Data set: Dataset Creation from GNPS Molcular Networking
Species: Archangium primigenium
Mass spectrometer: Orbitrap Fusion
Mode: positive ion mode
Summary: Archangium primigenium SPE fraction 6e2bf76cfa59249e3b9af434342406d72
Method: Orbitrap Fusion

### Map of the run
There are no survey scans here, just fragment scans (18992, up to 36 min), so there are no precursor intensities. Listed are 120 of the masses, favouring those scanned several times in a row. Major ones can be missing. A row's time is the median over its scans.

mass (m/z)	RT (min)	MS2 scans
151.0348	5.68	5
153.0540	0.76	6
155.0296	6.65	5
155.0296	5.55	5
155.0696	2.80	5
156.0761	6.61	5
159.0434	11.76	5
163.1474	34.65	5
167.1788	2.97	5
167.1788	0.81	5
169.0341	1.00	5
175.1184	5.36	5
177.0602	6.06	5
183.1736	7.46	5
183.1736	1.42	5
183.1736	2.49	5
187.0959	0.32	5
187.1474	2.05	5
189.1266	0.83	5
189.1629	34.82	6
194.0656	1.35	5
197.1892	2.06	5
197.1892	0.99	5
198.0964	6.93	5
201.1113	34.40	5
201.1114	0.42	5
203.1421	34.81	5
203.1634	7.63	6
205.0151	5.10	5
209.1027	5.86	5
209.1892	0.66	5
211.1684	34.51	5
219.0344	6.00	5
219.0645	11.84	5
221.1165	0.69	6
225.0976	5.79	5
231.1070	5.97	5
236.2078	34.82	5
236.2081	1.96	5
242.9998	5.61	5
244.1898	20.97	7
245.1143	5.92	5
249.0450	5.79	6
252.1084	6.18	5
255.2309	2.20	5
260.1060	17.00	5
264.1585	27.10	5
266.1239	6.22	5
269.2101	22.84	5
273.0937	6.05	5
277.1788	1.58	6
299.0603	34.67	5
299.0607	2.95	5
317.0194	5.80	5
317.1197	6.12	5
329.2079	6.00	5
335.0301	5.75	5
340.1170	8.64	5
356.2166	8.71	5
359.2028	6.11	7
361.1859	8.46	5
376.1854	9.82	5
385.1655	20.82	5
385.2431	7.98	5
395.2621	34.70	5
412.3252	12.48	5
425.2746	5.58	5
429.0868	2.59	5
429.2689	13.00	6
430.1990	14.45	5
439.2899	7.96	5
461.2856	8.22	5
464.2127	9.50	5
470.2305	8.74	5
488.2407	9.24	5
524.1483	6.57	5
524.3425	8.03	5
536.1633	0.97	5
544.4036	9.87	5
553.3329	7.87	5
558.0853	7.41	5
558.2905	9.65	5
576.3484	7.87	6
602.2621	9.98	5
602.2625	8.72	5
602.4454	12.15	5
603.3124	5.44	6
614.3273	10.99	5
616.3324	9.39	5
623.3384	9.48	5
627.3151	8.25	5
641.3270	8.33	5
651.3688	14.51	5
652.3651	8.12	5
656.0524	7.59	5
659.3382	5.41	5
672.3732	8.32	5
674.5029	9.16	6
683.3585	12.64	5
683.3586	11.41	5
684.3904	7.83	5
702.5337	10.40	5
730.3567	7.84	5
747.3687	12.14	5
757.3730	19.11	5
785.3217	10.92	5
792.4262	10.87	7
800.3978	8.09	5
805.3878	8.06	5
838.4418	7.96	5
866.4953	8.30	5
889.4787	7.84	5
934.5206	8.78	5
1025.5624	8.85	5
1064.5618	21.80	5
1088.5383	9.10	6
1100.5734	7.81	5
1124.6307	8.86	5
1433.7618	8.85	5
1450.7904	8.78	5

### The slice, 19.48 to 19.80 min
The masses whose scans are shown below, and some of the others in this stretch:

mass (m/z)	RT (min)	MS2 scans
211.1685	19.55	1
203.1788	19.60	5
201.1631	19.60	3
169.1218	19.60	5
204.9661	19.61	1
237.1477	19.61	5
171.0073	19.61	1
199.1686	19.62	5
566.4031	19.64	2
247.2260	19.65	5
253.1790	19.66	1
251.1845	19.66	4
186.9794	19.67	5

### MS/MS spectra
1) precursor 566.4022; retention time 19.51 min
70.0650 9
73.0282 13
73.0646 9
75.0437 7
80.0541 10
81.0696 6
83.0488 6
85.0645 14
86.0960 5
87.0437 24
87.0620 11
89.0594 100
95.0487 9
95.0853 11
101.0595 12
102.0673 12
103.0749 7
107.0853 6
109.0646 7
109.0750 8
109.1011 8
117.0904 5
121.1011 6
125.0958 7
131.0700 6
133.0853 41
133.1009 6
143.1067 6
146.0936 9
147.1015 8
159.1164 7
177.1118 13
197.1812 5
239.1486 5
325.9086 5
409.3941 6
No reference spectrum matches. Candidate ion formulas, none certain: C32H56NO7+, score 0.67. Assuming C32H56NO7+: assigned product ions: 239.1486 C10H23O6+, 159.1164 C12H15+, 147.1015 C7H15O3+, 143.1067 C8H15O2+, 133.1009 C10H13+, 131.0700 C6H11O3+, 125.0958 C8H13O+, 121.1011 C9H13+, 117.0904 C6H13O2+, 109.1011 C8H13+, 109.0646 C7H9O+, 107.0853 C8H11+, 103.0749 C5H11O2+, 101.0595 C5H9O2+, 95.0853 C7H11+, 95.0487 C6H7O+, 87.0437 C4H7O2+, 86.0960 C5H12N+, 85.0645 C5H9O+, 83.0488 C5H7O+, 81.0696 C6H9+, 75.0437 C3H7O2+, 73.0646 C4H9O+, 73.0282 C3H5O2+, 70.0650 C4H8N+.

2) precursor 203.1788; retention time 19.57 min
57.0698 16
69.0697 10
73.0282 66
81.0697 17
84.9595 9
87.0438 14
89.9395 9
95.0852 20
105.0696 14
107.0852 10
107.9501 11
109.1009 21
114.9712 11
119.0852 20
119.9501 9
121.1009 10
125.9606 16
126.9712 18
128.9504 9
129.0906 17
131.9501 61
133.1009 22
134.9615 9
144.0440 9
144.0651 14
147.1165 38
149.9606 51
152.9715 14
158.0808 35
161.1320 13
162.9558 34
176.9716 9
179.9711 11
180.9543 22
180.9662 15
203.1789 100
Composition C15H23+; not identified further. Much of the strong signal is not assigned to this ion.

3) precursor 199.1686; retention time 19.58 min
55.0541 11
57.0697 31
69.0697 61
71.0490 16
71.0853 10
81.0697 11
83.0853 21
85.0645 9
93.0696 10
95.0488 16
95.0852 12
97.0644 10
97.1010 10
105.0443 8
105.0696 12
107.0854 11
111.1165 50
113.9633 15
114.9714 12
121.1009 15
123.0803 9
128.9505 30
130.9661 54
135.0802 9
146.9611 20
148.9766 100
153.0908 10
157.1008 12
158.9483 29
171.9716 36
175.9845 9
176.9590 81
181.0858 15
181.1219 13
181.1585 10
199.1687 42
Likely formula C12H22O2 ([M+H]+, ion C12H23O2+). Much of the strong signal is not assigned to this ion.

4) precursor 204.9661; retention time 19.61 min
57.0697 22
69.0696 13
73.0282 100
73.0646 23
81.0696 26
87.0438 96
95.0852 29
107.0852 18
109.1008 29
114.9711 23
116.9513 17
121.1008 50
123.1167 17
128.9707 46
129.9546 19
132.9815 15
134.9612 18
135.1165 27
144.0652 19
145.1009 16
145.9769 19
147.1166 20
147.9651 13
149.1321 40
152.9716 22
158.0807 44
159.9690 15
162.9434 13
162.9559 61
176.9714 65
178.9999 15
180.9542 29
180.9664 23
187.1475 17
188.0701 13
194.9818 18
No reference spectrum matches. No confident formula. Precursor loses CO to 176.9714, C2H2O to 162.9559.

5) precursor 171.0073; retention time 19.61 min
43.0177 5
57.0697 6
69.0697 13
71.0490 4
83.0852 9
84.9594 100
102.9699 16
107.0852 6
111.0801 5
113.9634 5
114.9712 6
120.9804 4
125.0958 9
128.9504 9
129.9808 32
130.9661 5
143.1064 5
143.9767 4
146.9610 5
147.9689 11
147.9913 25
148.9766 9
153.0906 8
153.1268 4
Reads as calcium adduct ion (CaC4H7N2O3+).

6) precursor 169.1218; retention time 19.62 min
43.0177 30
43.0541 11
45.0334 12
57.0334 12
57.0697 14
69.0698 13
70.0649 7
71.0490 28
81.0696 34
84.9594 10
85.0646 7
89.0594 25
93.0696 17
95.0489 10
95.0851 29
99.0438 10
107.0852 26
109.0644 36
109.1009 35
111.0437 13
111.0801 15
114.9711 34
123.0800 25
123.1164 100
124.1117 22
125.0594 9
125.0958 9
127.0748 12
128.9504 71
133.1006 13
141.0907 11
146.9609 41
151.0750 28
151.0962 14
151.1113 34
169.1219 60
Likely formula C10H16O2 ([M+H]+, ion C10H17O2+).
Fragment ions: 169.1219 precursor | 151.1113 C10H15O+ | 141.0907 C8H13O2+ | 133.1006 C10H13+ | 127.0748 C7H11O2+ | 125.0958 C8H13O+ | 125.0594 C7H9O2+ | 123.1164 C9H15+ | 123.0800 C8H11O+ | 111.0801 C7H11O+ | 111.0437 C6H7O2+ | 109.1009 C8H13+ | 109.0644 C7H9O+ | 107.0852 C8H11+ | 99.0438 C5H7O2+ | 95.0851 C7H11+ | 95.0489 C6H7O+ | 93.0696 C7H9+ | 85.0646 C5H9O+ | 81.0696 C6H9+ | 71.0490 C4H7O+ | 69.0698 C5H9+ | 57.0697 C4H9+ | 57.0334 C3H5O+ | 45.0334 C2H5O+ | 43.0541 C3H7+ | 43.0177 C2H3O+

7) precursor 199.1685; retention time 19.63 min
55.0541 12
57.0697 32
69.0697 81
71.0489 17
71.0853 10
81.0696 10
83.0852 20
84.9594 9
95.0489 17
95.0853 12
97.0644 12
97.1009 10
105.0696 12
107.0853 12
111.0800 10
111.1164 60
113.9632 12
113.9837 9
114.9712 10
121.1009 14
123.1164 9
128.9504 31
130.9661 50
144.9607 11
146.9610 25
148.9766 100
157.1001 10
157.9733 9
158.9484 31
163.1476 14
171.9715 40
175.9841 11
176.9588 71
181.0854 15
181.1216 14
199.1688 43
Likely formula C12H22O2 ([M+H]+, ion C12H23O2+).

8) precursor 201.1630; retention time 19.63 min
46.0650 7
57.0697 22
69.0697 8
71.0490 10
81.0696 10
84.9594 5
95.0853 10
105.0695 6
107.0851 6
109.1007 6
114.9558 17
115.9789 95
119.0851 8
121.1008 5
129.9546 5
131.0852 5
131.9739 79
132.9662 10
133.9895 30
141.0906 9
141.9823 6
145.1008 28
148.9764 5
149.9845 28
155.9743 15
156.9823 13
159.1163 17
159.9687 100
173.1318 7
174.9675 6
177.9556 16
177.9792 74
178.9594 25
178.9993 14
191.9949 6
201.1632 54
Tentative composition C15H21+. Much of the strong signal is not assigned to this ion.

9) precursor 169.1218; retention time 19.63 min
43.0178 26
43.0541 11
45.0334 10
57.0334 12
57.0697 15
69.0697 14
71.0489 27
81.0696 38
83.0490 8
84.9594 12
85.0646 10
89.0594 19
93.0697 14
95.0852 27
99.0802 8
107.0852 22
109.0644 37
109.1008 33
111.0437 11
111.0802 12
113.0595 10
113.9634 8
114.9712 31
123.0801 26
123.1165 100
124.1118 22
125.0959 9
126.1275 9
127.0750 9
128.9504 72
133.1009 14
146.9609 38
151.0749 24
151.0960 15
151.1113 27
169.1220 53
Likely formula C10H16O2 ([M+H]+, ion C10H17O2+).
Fragment ions: 169.1220 precursor | 151.1113 C10H15O+ | 133.1009 C10H13+ | 127.0750 C7H11O2+ | 125.0959 C8H13O+ | 123.1165 C9H15+ | 123.0801 C8H11O+ | 113.0595 C6H9O2+ | 111.0802 C7H11O+ | 111.0437 C6H7O2+ | 109.1008 C8H13+ | 109.0644 C7H9O+ | 107.0852 C8H11+ | 99.0802 C6H11O+ | 95.0852 C7H11+ | 93.0697 C7H9+ | 85.0646 C5H9O+ | 83.0490 C5H7O+ | 81.0696 C6H9+ | 71.0489 C4H7O+ | 69.0697 C5H9+ | 57.0697 C4H9+ | 57.0334 C3H5O+ | 45.0334 C2H5O+ | 43.0541 C3H7+ | 43.0178 C2H3O+

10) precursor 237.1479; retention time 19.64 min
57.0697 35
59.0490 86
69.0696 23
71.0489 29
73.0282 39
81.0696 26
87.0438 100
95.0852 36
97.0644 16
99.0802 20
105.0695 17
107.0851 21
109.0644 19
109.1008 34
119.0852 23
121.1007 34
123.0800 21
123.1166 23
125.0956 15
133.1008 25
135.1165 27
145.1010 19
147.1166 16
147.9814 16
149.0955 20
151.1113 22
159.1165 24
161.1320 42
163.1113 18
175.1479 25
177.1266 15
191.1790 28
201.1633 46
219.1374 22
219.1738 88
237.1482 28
Likely formula C14H20O3 ([M+H]+, ion C14H21O3+).
Fragment ions: 237.1482 precursor | 219.1374 C14H19O2+ | 177.1266 C12H17O+ | 175.1479 C13H19+ | 163.1113 C11H15O+ | 161.1320 C12H17+ | 159.1165 C12H15+ | 151.1113 C10H15O+ | 149.0955 C10H13O+ | 147.1166 C11H15+ | 145.1010 C11H13+ | 135.1165 C10H15+ | 133.1008 C10H13+ | 125.0956 C8H13O+ | 123.1166 C9H15+ | 123.0800 C8H11O+ | 121.1007 C9H13+ | 119.0852 C9H11+ | 109.1008 C8H13+ | 109.0644 C7H9O+ | 107.0851 C8H11+ | 105.0695 C8H9+ | 99.0802 C6H11O+ | 97.0644 C6H9O+ | 95.0852 C7H11+ | 87.0438 C4H7O2+ | 81.0696 C6H9+ | 73.0282 C3H5O2+ | 71.0489 C4H7O+ | 69.0696 C5H9+ | 59.0490 C3H7O+ | 57.0697 C4H9+

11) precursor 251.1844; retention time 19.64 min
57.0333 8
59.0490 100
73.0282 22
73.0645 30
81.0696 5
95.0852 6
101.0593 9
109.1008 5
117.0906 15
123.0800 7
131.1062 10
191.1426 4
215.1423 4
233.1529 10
Likely formula C12H26O5 ([M+H]+, ion C12H27O5+). Likely class: Organooxygen compounds.
Fragment ions: 131.1062 C7H15O2+ | 123.0800 C8H11O+ | 117.0906 C6H13O2+ | 109.1008 C8H13+ | 101.0593 C5H9O2+ | 95.0852 C7H11+ | 81.0696 C6H9+ | 73.0645 C4H9O+ | 73.0282 C3H5O2+ | 59.0490 C3H7O+ | 57.0333 C3H5O+

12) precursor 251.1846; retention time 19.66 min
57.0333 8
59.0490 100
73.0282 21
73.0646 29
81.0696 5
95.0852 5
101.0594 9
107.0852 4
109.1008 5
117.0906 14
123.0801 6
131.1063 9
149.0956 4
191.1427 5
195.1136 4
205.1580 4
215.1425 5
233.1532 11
Likely formula C12H26O5 ([M+H]+, ion C12H27O5+). Likely class: Organooxygen compounds.
Fragment ions: 149.0956 C10H13O+ | 131.1063 C7H15O2+ | 123.0801 C8H11O+ | 117.0906 C6H13O2+ | 109.1008 C8H13+ | 107.0852 C8H11+ | 101.0594 C5H9O2+ | 95.0852 C7H11+ | 81.0696 C6H9+ | 73.0646 C4H9O+ | 73.0282 C3H5O2+ | 59.0490 C3H7O+ | 57.0333 C3H5O+

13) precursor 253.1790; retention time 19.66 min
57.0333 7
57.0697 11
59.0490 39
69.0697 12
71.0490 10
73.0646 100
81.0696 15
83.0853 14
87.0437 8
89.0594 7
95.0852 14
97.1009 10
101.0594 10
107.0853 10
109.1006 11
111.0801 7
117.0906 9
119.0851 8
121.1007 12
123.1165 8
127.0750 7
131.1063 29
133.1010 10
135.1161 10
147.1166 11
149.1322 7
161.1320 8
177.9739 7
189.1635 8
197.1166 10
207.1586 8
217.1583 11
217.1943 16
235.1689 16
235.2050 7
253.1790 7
Likely formula C15H24O3 ([M+H]+, ion C15H25O3+).
Fragment ions: 253.1790 precursor | 235.1689 C15H23O2+ | 217.1583 C15H21O+ | 197.1166 C11H17O3+ | 189.1635 C14H21+ | 161.1320 C12H17+ | 149.1322 C11H17+ | 147.1166 C11H15+ | 135.1161 C10H15+ | 133.1010 C10H13+ | 131.1063 C7H15O2+ | 127.0750 C7H11O2+ | 123.1165 C9H15+ | 121.1007 C9H13+ | 119.0851 C9H11+ | 117.0906 C6H13O2+ | 111.0801 C7H11O+ | 109.1006 C8H13+ | 107.0853 C8H11+ | 101.0594 C5H9O2+ | 97.1009 C7H13+ | 95.0852 C7H11+ | 87.0437 C4H7O2+ | 83.0853 C6H11+ | 81.0696 C6H9+ | 73.0646 C4H9O+ | 71.0490 C4H7O+ | 69.0697 C5H9+ | 59.0490 C3H7O+ | 57.0697 C4H9+ | 57.0333 C3H5O+

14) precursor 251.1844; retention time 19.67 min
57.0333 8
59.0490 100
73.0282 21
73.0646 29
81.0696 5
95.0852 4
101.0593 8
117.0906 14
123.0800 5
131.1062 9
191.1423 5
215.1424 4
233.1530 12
Likely formula C12H26O5 ([M+H]+, ion C12H27O5+). Likely class: Organooxygen compounds.
Fragment ions: 131.1062 C7H15O2+ | 123.0800 C8H11O+ | 117.0906 C6H13O2+ | 101.0593 C5H9O2+ | 95.0852 C7H11+ | 81.0696 C6H9+ | 73.0646 C4H9O+ | 73.0282 C3H5O2+ | 59.0490 C3H7O+ | 57.0333 C3H5O+

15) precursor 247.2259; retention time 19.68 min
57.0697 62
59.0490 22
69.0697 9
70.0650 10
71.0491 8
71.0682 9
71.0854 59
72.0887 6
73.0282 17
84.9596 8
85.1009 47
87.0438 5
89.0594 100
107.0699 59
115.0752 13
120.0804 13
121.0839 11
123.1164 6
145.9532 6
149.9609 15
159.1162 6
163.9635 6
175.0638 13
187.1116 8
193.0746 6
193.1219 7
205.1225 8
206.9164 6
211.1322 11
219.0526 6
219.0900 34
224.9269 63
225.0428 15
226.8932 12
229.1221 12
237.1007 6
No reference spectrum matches. No confident formula. Low-mass fragments fit 107.0699 C4H11O3+, 89.0594 C4H9O2+, 85.1009 C6H13+, 71.0854 C5H11+, 59.0490 C3H7O+, 57.0697 C4H9+.

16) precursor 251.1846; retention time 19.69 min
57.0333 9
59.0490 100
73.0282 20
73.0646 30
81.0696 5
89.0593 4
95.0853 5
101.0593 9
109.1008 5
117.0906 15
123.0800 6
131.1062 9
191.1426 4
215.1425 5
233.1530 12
Likely formula C12H26O5 ([M+H]+, ion C12H27O5+). Likely class: Organooxygen compounds.
Fragment ions: 131.1062 C7H15O2+ | 123.0800 C8H11O+ | 117.0906 C6H13O2+ | 109.1008 C8H13+ | 101.0593 C5H9O2+ | 95.0853 C7H11+ | 89.0593 C4H9O2+ | 81.0696 C6H9+ | 73.0646 C4H9O+ | 73.0282 C3H5O2+ | 59.0490 C3H7O+ | 57.0333 C3H5O+

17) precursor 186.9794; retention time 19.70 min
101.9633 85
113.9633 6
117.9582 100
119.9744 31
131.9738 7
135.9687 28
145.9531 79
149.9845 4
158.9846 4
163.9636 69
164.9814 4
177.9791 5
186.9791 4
Likely inorganic or metal-containing ion.

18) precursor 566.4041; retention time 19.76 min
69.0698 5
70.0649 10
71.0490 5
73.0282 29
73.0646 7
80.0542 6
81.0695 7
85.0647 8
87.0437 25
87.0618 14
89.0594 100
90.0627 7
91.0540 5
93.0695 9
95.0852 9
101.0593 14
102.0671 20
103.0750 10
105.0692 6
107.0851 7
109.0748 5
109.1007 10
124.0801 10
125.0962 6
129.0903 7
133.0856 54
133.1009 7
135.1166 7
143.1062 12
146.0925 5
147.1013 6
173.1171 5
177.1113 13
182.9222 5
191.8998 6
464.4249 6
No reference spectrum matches. Candidate ion formulas, none certain: C32H56NO7+, score 0.32. Low-mass fragments fit 173.1171 C9H17O3+, 147.1013 C7H15O3+, 143.1062 C8H15O2+, 135.1166 C10H15+, 133.1009 C10H13+, 133.0856 C6H13O3+, 129.0903 C7H13O2+, 109.1007 C8H13+, 107.0851 C8H11+, 105.0692 C8H9+, 103.0750 C5H11O2+, 101.0593 C5H9O2+, 95.0852 C7H11+, 93.0695 C7H9+, 91.0540 C7H7+, 89.0594 C4H9O2+, 87.0437 C4H7O2+, 85.0647 C5H9O+, 81.0695 C6H9+, 73.0646 C4H9O+, 73.0282 C3H5O2+, 71.0490 C4H7O+, 70.0649 C4H8N+, 69.0698 C5H9+.

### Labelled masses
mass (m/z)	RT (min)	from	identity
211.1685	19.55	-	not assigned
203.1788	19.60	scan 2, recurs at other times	probably C15H23+ (the spectrum may be mixed) (perhaps background, or a peak's tail)
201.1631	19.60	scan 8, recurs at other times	tentatively C15H21+ (the spectrum may be mixed) (perhaps background, or a peak's tail)
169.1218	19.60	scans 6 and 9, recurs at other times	probably C10H16O2 [M+H]+ (perhaps background, or a peak's tail)
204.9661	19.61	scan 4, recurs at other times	not assigned (perhaps background, or a peak's tail)
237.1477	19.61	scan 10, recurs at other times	probably C14H20O3 [M+H]+ (perhaps background, or a peak's tail)
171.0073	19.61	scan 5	probably a calcium adduct ion
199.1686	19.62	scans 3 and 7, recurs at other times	probably C12H22O2 [M+H]+ (the spectrum may be mixed) (perhaps background, or a peak's tail)
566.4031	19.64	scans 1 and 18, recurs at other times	not assigned (perhaps background, or a peak's tail)
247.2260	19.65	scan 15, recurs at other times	not assigned (perhaps background, or a peak's tail)
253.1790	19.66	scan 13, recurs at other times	probably C15H24O3 [M+H]+ (perhaps background, or a peak's tail)
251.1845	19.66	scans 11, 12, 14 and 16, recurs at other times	probably C12H26O5 [M+H]+ (perhaps background, or a peak's tail)
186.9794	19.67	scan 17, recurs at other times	probably an inorganic or metal-containing ion (perhaps background, or a peak's tail)